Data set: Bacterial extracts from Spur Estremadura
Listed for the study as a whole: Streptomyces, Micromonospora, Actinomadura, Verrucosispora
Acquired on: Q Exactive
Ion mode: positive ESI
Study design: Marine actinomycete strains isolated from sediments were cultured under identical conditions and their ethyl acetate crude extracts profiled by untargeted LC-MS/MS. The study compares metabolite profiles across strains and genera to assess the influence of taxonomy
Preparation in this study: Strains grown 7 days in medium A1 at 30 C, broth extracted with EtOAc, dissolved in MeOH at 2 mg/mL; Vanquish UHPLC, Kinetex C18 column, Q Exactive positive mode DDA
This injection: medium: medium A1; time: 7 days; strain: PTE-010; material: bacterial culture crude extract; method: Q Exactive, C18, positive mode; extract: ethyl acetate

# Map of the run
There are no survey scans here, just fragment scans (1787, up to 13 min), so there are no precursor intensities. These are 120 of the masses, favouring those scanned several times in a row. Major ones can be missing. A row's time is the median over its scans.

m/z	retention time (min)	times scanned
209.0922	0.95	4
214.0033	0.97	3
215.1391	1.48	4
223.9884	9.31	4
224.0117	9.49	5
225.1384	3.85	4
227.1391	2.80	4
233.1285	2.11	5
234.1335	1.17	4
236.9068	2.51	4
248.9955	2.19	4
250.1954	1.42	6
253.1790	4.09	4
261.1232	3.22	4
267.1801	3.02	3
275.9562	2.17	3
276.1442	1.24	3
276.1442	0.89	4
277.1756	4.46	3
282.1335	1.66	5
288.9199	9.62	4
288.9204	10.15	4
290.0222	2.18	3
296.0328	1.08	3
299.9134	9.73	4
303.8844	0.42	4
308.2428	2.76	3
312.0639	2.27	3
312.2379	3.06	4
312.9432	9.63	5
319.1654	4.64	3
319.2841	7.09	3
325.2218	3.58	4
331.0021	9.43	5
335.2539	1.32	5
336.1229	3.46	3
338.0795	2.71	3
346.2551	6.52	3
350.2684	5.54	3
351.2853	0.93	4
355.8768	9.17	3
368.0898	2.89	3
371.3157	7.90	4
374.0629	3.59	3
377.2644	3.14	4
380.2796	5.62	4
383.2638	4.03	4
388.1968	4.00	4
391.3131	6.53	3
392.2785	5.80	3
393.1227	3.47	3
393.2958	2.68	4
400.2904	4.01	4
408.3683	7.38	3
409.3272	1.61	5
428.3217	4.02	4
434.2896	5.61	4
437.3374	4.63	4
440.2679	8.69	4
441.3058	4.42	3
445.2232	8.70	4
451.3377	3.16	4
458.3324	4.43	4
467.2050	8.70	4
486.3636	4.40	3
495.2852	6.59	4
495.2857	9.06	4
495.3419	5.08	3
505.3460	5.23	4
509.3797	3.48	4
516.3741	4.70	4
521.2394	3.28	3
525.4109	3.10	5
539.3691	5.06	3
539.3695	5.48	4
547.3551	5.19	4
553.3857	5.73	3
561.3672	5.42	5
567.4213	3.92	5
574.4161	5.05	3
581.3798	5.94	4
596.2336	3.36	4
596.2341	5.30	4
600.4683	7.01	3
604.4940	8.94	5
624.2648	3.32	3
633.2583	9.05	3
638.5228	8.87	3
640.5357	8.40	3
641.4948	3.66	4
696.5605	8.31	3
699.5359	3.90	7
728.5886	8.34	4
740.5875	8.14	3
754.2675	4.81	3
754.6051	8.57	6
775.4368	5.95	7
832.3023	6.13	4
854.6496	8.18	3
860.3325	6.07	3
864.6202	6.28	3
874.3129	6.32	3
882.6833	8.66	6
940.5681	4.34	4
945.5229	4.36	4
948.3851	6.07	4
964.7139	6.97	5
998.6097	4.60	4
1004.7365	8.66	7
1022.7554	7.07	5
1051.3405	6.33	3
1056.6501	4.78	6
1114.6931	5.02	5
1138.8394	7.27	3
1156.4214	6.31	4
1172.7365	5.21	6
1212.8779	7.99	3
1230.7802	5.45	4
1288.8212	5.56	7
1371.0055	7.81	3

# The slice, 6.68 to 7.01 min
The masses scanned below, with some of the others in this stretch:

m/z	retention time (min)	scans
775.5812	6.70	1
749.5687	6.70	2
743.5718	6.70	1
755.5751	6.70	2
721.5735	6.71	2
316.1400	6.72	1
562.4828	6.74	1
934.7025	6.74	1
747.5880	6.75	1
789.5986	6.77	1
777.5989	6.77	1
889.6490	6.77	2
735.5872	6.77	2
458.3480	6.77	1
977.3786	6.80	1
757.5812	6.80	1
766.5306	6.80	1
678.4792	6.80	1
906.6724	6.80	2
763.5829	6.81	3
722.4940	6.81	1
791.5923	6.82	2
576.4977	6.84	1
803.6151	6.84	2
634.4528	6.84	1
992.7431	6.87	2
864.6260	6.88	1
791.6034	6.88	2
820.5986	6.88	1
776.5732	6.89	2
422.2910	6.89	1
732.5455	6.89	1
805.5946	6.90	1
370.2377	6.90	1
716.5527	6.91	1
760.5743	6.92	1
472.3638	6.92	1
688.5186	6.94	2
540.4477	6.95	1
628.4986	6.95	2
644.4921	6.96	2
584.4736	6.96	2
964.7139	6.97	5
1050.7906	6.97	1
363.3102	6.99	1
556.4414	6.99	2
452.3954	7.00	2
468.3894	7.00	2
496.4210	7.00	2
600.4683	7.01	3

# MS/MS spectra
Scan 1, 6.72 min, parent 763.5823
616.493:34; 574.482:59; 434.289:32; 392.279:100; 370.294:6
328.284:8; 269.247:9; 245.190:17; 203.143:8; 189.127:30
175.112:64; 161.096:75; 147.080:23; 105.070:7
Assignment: Ion formula probably C44H79N2O8+. (p = 0.79).
Peak assignments: 105.070 C8H9+ | 147.080 C10H11O+ | 161.096 C11H13O+ | 175.112 C12H15O+ | 189.127 C13H17O+ | 203.143 C14H19O+ | 245.190 C17H25O+ | 269.247 C17H33O2+ | 328.284 C19H38NO3+ | 370.294 C21H40NO4+ | 392.279 C23H38NO4+ | 434.289 C25H40NO5+ | 574.482 C36H64NO4+ | 616.493 C38H66NO5+

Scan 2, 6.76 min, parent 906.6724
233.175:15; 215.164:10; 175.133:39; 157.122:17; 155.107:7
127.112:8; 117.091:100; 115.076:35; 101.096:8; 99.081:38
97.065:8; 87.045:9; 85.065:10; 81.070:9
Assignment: Likely formula C45H92O16 ([M+NH4]+, ion C45H96NO16+). (p = 0.90). Likely class: Organooxygen compounds.
Peak assignments: 81.070 C6H9+ | 85.065 C5H9O+ | 87.045 C4H7O2+ | 97.065 C6H9O+ | 99.081 C6H11O+ | 101.096 C6H13O+ | 115.076 C6H11O2+ | 117.091 C6H13O2+ | 127.112 C8H15O+ | 155.107 C9H15O2+ | 157.122 C9H17O2+ | 175.133 C9H19O3+ | 215.164 C12H23O3+ | 233.175 C12H25O4+
Chance of each structure for C45H92O16 [M+NH4]+: CC(O)COC(C)COC(C)COC(C)COC(C)COC(C)COC(C)COC(C)COC(C)COC(C)COC(C)COC(C)COC(C)COC(C)COC(C)CO (47%) | OCCCOCCCOCCCOCCCOCCCOCCCOCCCOCCCOCCCOCCCOCCCOCCCOCCCOCCCOCCCO (in silico) (3%) | something else (50%)

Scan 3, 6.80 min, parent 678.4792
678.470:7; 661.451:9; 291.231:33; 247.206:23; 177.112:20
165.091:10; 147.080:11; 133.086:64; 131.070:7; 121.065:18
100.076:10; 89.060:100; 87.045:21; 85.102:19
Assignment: Composition C35H68NO11+; not identified further. (p = 0.99). Likely class: Phenol ethers.
Peak assignments: 85.102 C6H13+ | 87.045 C4H7O2+ | 89.060 C4H9O2+ | 121.065 C8H9O+ | 131.070 C6H11O3+ | 133.086 C6H13O3+ | 147.080 C10H11O+ | 165.091 C10H13O2+ | 177.112 C8H17O4+ | 247.206 C17H27O+ | 291.231 C19H31O2+ | 661.451 C35H65O11+ loss of NH3

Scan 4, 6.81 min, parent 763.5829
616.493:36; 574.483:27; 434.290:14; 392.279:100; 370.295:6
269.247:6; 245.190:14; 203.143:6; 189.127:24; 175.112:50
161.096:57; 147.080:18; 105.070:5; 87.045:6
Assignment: Ion formula probably C44H79N2O8+. (p = 0.79).
Peak assignments: 87.045 C4H7O2+ | 105.070 C8H9+ | 147.080 C10H11O+ | 161.096 C11H13O+ | 175.112 C12H15O+ | 189.127 C13H17O+ | 203.143 C14H19O+ | 245.190 C17H25O+ | 269.247 C17H33O2+ | 370.295 C21H40NO4+ | 392.279 C23H38NO4+ | 434.290 C25H40NO5+ | 574.483 C36H64NO4+ | 616.493 C38H66NO5+

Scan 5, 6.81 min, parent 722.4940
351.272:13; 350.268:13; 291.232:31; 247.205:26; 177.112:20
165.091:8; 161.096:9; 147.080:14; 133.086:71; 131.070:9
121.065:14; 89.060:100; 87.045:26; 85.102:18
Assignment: Low-mass fragments fit 89.060 C4H9O2+, 87.045 C4H7O2+, 85.102 C6H13+.

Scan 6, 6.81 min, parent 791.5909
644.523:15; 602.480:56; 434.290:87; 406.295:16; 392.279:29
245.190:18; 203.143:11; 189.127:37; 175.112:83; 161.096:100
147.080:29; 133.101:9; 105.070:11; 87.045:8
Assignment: Low-mass fragments fit 133.101 C10H13+, 105.070 C8H9+, 87.045 C4H7O2+.

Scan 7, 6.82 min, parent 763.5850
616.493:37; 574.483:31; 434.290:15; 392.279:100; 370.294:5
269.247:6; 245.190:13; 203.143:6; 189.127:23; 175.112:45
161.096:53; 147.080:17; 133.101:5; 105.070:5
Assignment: Ion formula probably C44H79N2O8+. (p = 0.79).
Peak assignments: 105.070 C8H9+ | 133.101 C10H13+ | 147.080 C10H11O+ | 161.096 C11H13O+ | 175.112 C12H15O+ | 189.127 C13H17O+ | 203.143 C14H19O+ | 245.190 C17H25O+ | 269.247 C17H33O2+ | 370.294 C21H40NO4+ | 392.279 C23H38NO4+ | 434.290 C25H40NO5+ | 574.483 C36H64NO4+ | 616.493 C38H66NO5+

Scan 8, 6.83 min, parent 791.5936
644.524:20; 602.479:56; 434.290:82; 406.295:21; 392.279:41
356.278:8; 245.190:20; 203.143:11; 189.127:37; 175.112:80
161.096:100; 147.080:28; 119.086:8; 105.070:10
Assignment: Low-mass fragments fit 119.086 C9H11+, 105.070 C8H9+.

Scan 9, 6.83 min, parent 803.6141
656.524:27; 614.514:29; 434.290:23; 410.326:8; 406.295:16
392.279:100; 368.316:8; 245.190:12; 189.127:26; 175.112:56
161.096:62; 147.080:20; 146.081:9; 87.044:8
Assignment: Low-mass fragments fit 146.081 C6H12NO3+, 87.044 C4H7O2+.

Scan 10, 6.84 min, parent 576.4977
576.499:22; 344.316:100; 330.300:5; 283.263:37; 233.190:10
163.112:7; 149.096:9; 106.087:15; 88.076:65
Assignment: Candidate ion formulas, none certain: C36H66NO4+ 0.82. Under C36H66NO4+: fragments: 344.316 C20H42NO3+, 330.300 C19H40NO3+, 283.263 C18H35O2+, 233.190 C16H25O+, 163.112 C11H15O+, 149.096 C10H13O+.

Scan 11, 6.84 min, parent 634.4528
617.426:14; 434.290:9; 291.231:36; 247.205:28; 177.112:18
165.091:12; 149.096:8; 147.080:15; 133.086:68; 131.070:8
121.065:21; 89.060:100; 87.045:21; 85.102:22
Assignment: Neutral formula C33H60O10 ([M+NH4]+); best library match Nonoxynol-9, SMILES CCCCCCCCCc1ccc(OCCOCCOCCOCCOCCOCCOCCOCCOCCO)cc1. (Phenol ethers).
Peak assignments: 85.102 C6H13+ from *CCCCCC | 87.045 C4H7O2+ | 89.060 C4H9O2+ from *CCOCCO | 121.065 C8H9O+ | 131.070 C6H11O3+ | 133.086 C6H13O3+ from *CCOCCOCCO | 147.080 C10H11O+ | 149.096 C10H13O+ | 165.091 C10H13O2+ | 177.112 C8H17O4+ from *CCOCCOCCOCCO | 247.205 C17H27O+ from *CCOc1ccc(CCCCCCCCC)cc1 | 291.231 C19H31O2+ from *CCOCCOc1ccc(CCCCCCCCC)cc1 | 617.426 C33H61O10+ loss of NH3

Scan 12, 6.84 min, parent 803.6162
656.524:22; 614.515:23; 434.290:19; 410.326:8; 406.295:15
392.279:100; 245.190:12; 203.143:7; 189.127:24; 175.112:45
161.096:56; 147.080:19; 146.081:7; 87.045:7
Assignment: Low-mass fragments fit 146.081 C6H12NO3+, 87.045 C4H7O2+.

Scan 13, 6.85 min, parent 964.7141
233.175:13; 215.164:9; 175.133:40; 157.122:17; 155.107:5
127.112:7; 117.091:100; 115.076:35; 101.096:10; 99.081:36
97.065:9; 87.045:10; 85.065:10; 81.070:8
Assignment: [M+NH4]+ of C48H98O17, probably CC(O)COC(C)COC(C)COC(C)COC(C)COC(C)COC(C)COC(C)COC(C)COC(C)COC(C)COC(C)COC(C)COC(C)COC(C)COC(C)CO. (p = 0.71). Likely class: Organooxygen compounds.
Peak assignments: 81.070 C6H9+ | 85.065 C5H9O+ | 87.045 C4H7O2+ | 97.065 C6H9O+ | 99.081 C6H11O+ | 101.096 C6H13O+ | 115.076 C6H11O2+ | 117.091 C6H13O2+ | 127.112 C8H15O+ | 155.107 C9H15O2+ | 157.122 C9H17O2+ | 175.133 C9H19O3+ | 215.164 C12H23O3+ | 233.175 C12H25O4+
Chance of each structure for C48H98O17 [M+NH4]+: CC(O)COC(C)COC(C)COC(C)COC(C)COC(C)COC(C)COC(C)COC(C)COC(C)COC(C)COC(C)COC(C)COC(C)COC(C)COC(C)CO (71%) | OCCCOCCCOCCCOCCCOCCCOCCCOCCCOCCCOCCCOCCCOCCCOCCCOCCCOCCCOCCCOCCCO (9%) | something else (20%)

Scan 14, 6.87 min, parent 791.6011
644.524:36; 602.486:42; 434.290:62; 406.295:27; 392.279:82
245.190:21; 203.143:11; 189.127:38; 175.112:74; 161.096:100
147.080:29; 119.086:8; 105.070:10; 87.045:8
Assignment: Low-mass fragments fit 119.086 C9H11+, 105.070 C8H9+, 87.045 C4H7O2+.

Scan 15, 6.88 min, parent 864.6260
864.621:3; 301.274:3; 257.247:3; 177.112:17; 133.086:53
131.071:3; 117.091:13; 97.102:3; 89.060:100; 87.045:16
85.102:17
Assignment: Likely formula C42H86O16 ([M+NH4]+, ion C42H90NO16+). (p = 0.90). Likely class: Organooxygen compounds.
Peak assignments: 85.102 C6H13+ | 87.045 C4H7O2+ | 89.060 C4H9O2+ | 117.091 C6H13O2+ | 133.086 C6H13O3+ | 177.112 C8H17O4+ | 864.621 precursor

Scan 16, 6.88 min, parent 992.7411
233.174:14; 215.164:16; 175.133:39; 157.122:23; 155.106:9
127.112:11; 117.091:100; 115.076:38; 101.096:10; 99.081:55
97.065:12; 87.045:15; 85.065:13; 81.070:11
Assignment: Ion formula probably C50H106NO17+. (p = 0.59).
Peak assignments: 81.070 C6H9+ | 85.065 C5H9O+ | 87.045 C4H7O2+ | 97.065 C6H9O+ | 99.081 C6H11O+ | 101.096 C6H13O+ | 115.076 C6H11O2+ | 117.091 C6H13O2+ | 127.112 C8H15O+ | 155.106 C9H15O2+ | 157.122 C9H17O2+ | 175.133 C9H19O3+ | 215.164 C12H23O3+ | 233.174 C12H25O4+

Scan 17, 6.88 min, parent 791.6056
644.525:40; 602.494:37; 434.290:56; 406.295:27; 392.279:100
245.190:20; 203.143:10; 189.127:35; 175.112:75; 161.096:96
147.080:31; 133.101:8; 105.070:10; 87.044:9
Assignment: Low-mass fragments fit 133.101 C10H13+, 105.070 C8H9+, 87.044 C4H7O2+.

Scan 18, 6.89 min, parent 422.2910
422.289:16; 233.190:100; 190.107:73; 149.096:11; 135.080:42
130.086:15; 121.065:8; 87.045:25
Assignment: Ion formula probably C24H40NO5+. (p = 0.89).
Peak assignments: 87.045 C4H7O2+ | 121.065 C8H9O+ | 130.086 C6H12NO2+ | 135.080 C9H11O+ | 149.096 C10H13O+ | 190.107 C8H16NO4+ | 233.190 C16H25O+ | 422.289 precursor

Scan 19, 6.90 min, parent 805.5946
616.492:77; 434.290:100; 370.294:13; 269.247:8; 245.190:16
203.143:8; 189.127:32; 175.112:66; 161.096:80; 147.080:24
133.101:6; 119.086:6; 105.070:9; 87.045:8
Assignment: Low-mass fragments fit 133.101 C10H13+, 119.086 C9H11+, 105.070 C8H9+, 87.045 C4H7O2+.

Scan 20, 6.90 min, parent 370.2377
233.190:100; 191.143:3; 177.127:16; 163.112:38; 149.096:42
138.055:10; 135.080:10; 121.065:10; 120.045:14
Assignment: Likely formula C23H31NO3 ([M+H]+, ion C23H32NO3+). (p = 0.97). Likely class: Benzene and substituted derivatives.
Peak assignments: 120.045 C7H6NO+ | 121.065 C8H9O+ | 135.080 C9H11O+ | 138.055 C7H8NO2+ | 149.096 C10H13O+ | 163.112 C11H15O+ | 177.127 C12H17O+ | 233.190 C16H25O+

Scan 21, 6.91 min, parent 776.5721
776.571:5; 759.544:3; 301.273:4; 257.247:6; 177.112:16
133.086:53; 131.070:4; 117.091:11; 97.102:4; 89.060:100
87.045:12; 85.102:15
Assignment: Likely formula C38H78O14 ([M+NH4]+, ion C38H82NO14+). (p = 0.91). Likely class: Organooxygen compounds.
Peak assignments: 85.102 C6H13+ | 87.045 C4H7O2+ | 89.060 C4H9O2+ | 97.102 C7H13+ | 117.091 C6H13O2+ | 133.086 C6H13O3+ | 177.112 C8H17O4+ | 257.247 C16H33O2+ | 776.571 precursor

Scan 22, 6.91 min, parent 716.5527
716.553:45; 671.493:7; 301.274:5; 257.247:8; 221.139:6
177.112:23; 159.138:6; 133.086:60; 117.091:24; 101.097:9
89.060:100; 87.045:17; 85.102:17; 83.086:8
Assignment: [M+NH4]+ of C36H74O12; a weak lead is CCCCCCCCCCCCCCOCCOCCOCCOCCOCCOCCOCCOCCOCCOCCOCCO or something close to it. (p = 0.66). Likely class: Organooxygen compounds.
Peak assignments: 83.086 C6H11+ | 85.102 C6H13+ | 87.045 C4H7O2+ | 89.060 C4H9O2+ | 101.097 C6H13O+ | 117.091 C6H13O2+ | 133.086 C6H13O3+ | 159.138 C9H19O2+ | 177.112 C8H17O4+ | 221.139 C10H21O5+ | 257.247 C16H33O2+ | 301.274 C18H37O3+ | 671.493 C34H71O12+ loss of C2H7N | 716.553 precursor

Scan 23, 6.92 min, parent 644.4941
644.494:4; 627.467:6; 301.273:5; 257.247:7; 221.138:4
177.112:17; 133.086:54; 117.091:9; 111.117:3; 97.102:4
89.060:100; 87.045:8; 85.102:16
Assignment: [M+NH4]+ of C32H66O11; a weak lead is CCCCCCCCCCCCOCCOCCOCCOCCOCCOCCOCCOCCOCCOCCO or something close to it. (p = 0.67). Likely class: Organooxygen compounds.
Peak assignments: 85.102 C6H13+ | 87.045 C4H7O2+ | 89.060 C4H9O2+ | 97.102 C7H13+ | 117.091 C6H13O2+ | 133.086 C6H13O3+ | 177.112 C8H17O4+ | 257.247 C16H33O2+ | 301.273 C18H37O3+ | 627.467 C32H67O11+ loss of NH3 | 644.494 precursor

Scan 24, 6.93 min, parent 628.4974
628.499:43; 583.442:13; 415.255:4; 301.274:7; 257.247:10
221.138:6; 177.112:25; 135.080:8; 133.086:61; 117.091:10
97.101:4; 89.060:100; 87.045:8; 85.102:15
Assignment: Composition C32H70NO10+; not identified further. (p = 0.99). Likely class: Organooxygen compounds.
Peak assignments: 85.102 C6H13+ | 87.045 C4H7O2+ | 89.060 C4H9O2+ | 117.091 C6H13O2+ | 133.086 C6H13O3+ | 135.080 C9H11O+ | 177.112 C8H17O4+ | 221.138 C10H21O5+ | 257.247 C16H33O2+ | 301.274 C18H37O3+ | 415.255 C18H39O10+ | 583.442 C30H63O10+ loss of C2H7N | 628.499 precursor

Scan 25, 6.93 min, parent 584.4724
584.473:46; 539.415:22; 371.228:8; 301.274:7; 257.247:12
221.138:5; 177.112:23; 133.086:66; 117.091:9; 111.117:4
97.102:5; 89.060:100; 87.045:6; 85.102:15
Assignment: [M+NH4]+ of C30H62O9; a weak lead is CCCCCCCCCCCCCCOCCOCCOCCOCCOCCOCCOCCOCCO or something close to it. (p = 0.63). Likely class: Organooxygen compounds.
Peak assignments: 85.102 C6H13+ | 87.045 C4H7O2+ | 89.060 C4H9O2+ | 97.102 C7H13+ | 117.091 C6H13O2+ | 133.086 C6H13O3+ | 177.112 C8H17O4+ | 221.138 C10H21O5+ | 257.247 C16H33O2+ | 301.274 C18H37O3+ | 371.228 C16H35O9+ | 539.415 C28H59O9+ loss of C2H7N | 584.473 precursor

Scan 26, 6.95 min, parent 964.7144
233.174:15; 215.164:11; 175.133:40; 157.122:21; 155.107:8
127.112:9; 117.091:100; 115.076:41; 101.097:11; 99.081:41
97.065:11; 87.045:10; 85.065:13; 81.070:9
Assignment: [M+NH4]+ of C48H98O17, probably CC(O)COC(C)COC(C)COC(C)COC(C)COC(C)COC(C)COC(C)COC(C)COC(C)COC(C)COC(C)COC(C)COC(C)COC(C)COC(C)CO. (p = 0.71). Likely class: Organooxygen compounds.
Peak assignments: 81.070 C6H9+ | 85.065 C5H9O+ | 87.045 C4H7O2+ | 97.065 C6H9O+ | 99.081 C6H11O+ | 101.097 C6H13O+ | 115.076 C6H11O2+ | 117.091 C6H13O2+ | 127.112 C8H15O+ | 155.107 C9H15O2+ | 157.122 C9H17O2+ | 175.133 C9H19O3+ | 215.164 C12H23O3+ | 233.174 C12H25O4+
Chance of each structure for C48H98O17 [M+NH4]+: CC(O)COC(C)COC(C)COC(C)COC(C)COC(C)COC(C)COC(C)COC(C)COC(C)COC(C)COC(C)COC(C)COC(C)COC(C)COC(C)CO (71%) | OCCCOCCCOCCCOCCCOCCCOCCCOCCCOCCCOCCCOCCCOCCCOCCCOCCCOCCCOCCCOCCCO (9%) | something else (20%)

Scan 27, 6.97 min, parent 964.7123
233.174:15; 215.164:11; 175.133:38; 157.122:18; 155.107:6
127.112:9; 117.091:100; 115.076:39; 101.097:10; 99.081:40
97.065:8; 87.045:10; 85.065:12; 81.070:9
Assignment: [M+NH4]+ of C48H98O17, probably CC(O)COC(C)COC(C)COC(C)COC(C)COC(C)COC(C)COC(C)COC(C)COC(C)COC(C)COC(C)COC(C)COC(C)COC(C)COC(C)CO. (p = 0.71). Likely class: Organooxygen compounds.
Peak assignments: 81.070 C6H9+ | 85.065 C5H9O+ | 87.045 C4H7O2+ | 97.065 C6H9O+ | 99.081 C6H11O+ | 101.097 C6H13O+ | 115.076 C6H11O2+ | 117.091 C6H13O2+ | 127.112 C8H15O+ | 155.107 C9H15O2+ | 157.122 C9H17O2+ | 175.133 C9H19O3+ | 215.164 C12H23O3+ | 233.174 C12H25O4+
Chance of each structure for C48H98O17 [M+NH4]+: CC(O)COC(C)COC(C)COC(C)COC(C)COC(C)COC(C)COC(C)COC(C)COC(C)COC(C)COC(C)COC(C)COC(C)COC(C)COC(C)CO (71%) | OCCCOCCCOCCCOCCCOCCCOCCCOCCCOCCCOCCCOCCCOCCCOCCCOCCCOCCCOCCCOCCCO (9%) | something else (20%)

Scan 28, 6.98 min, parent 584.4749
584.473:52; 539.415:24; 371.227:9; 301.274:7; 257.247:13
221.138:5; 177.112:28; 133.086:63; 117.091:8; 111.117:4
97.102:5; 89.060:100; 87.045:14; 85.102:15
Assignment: [M+NH4]+ of C30H62O9; a weak lead is CCCCCCCCCCCCCCOCCOCCOCCOCCOCCOCCOCCOCCO or something close to it. (p = 0.63). Likely class: Organooxygen compounds.
Peak assignments: 85.102 C6H13+ | 87.045 C4H7O2+ | 89.060 C4H9O2+ | 97.102 C7H13+ | 111.117 C8H15+ | 117.091 C6H13O2+ | 133.086 C6H13O3+ | 177.112 C8H17O4+ | 221.138 C10H21O5+ | 257.247 C16H33O2+ | 301.274 C18H37O3+ | 371.227 C16H35O9+ | 539.415 C28H59O9+ loss of C2H7N | 584.473 precursor

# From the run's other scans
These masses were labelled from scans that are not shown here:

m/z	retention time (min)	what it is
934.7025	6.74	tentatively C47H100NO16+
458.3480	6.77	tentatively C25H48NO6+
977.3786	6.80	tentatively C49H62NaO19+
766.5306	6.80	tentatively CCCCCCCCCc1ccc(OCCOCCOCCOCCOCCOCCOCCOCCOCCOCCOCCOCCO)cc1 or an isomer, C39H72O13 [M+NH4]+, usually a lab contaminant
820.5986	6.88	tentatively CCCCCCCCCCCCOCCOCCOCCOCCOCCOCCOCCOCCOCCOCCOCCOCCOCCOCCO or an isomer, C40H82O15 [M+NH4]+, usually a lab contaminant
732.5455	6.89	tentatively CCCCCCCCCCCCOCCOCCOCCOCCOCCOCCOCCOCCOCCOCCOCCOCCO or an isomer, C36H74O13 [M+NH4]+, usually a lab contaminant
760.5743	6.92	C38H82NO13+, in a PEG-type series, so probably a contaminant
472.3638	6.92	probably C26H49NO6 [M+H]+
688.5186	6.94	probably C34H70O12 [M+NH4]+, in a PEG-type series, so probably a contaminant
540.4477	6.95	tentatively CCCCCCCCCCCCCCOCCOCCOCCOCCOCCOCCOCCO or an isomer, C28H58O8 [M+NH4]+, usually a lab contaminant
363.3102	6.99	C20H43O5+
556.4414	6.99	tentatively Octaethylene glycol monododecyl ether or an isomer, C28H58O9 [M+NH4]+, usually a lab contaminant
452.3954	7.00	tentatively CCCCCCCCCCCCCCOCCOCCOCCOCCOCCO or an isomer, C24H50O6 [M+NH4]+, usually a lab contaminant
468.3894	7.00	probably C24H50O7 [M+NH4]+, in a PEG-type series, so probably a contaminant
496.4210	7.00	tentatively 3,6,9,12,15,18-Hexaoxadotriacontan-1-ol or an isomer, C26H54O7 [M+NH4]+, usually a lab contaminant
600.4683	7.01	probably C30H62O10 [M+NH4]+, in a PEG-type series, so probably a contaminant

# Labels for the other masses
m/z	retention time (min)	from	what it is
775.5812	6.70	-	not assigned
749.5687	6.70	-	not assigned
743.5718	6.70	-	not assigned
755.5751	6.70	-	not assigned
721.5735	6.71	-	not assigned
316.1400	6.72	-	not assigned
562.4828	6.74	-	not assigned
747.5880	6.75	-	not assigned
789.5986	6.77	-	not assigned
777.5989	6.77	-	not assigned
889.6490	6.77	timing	probably [M+H]+ of the molecule that gives 906.6724 (C45H92O16)
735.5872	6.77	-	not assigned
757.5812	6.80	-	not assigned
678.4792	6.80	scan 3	C35H68NO11+
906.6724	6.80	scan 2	probably C45H92O16 [M+NH4]+
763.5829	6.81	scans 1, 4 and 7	tentatively C44H79N2O8+
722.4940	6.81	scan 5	not assigned
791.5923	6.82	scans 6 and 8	not assigned
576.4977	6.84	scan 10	not assigned
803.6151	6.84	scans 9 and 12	not assigned
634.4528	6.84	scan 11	putatively Nonoxynol-9, C33H60O10 [M+NH4]+, usually a lab contaminant
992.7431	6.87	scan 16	tentatively C50H106NO17+
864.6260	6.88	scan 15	probably C42H86O16 [M+NH4]+, in a PEG-type series, so probably a contaminant
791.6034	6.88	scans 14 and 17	not assigned
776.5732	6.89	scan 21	probably C38H78O14 [M+NH4]+, in a PEG-type series, so probably a contaminant
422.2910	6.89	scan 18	tentatively C24H40NO5+
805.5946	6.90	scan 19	not assigned
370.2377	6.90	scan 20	probably C23H31NO3 [M+H]+
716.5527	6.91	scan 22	tentatively CCCCCCCCCCCCCCOCCOCCOCCOCCOCCOCCOCCOCCOCCOCCOCCO or an isomer, C36H74O12 [M+NH4]+, usually a lab contaminant
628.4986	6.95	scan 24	C32H70NO10+, in a PEG-type series, so probably a contaminant
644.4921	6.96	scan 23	tentatively CCCCCCCCCCCCOCCOCCOCCOCCOCCOCCOCCOCCOCCOCCO or an isomer, C32H66O11 [M+NH4]+, usually a lab contaminant
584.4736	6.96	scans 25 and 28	tentatively CCCCCCCCCCCCCCOCCOCCOCCOCCOCCOCCOCCOCCO or an isomer, C30H62O9 [M+NH4]+, usually a lab contaminant
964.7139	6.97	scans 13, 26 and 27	likely CC(O)COC(C)COC(C)COC(C)COC(C)COC(C)COC(C)COC(C)COC(C)COC(C)COC(C)COC(C)COC(C)COC(C)COC(C)COC(C)CO, C48H98O17 [M+NH4]+, usually a lab contaminant
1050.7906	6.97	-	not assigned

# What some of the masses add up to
- At 6.80 min, 2 masses probably come from one molecule, C45H92O16: 906.6724 [M+NH4]+ and 889.6490 [M+H]+.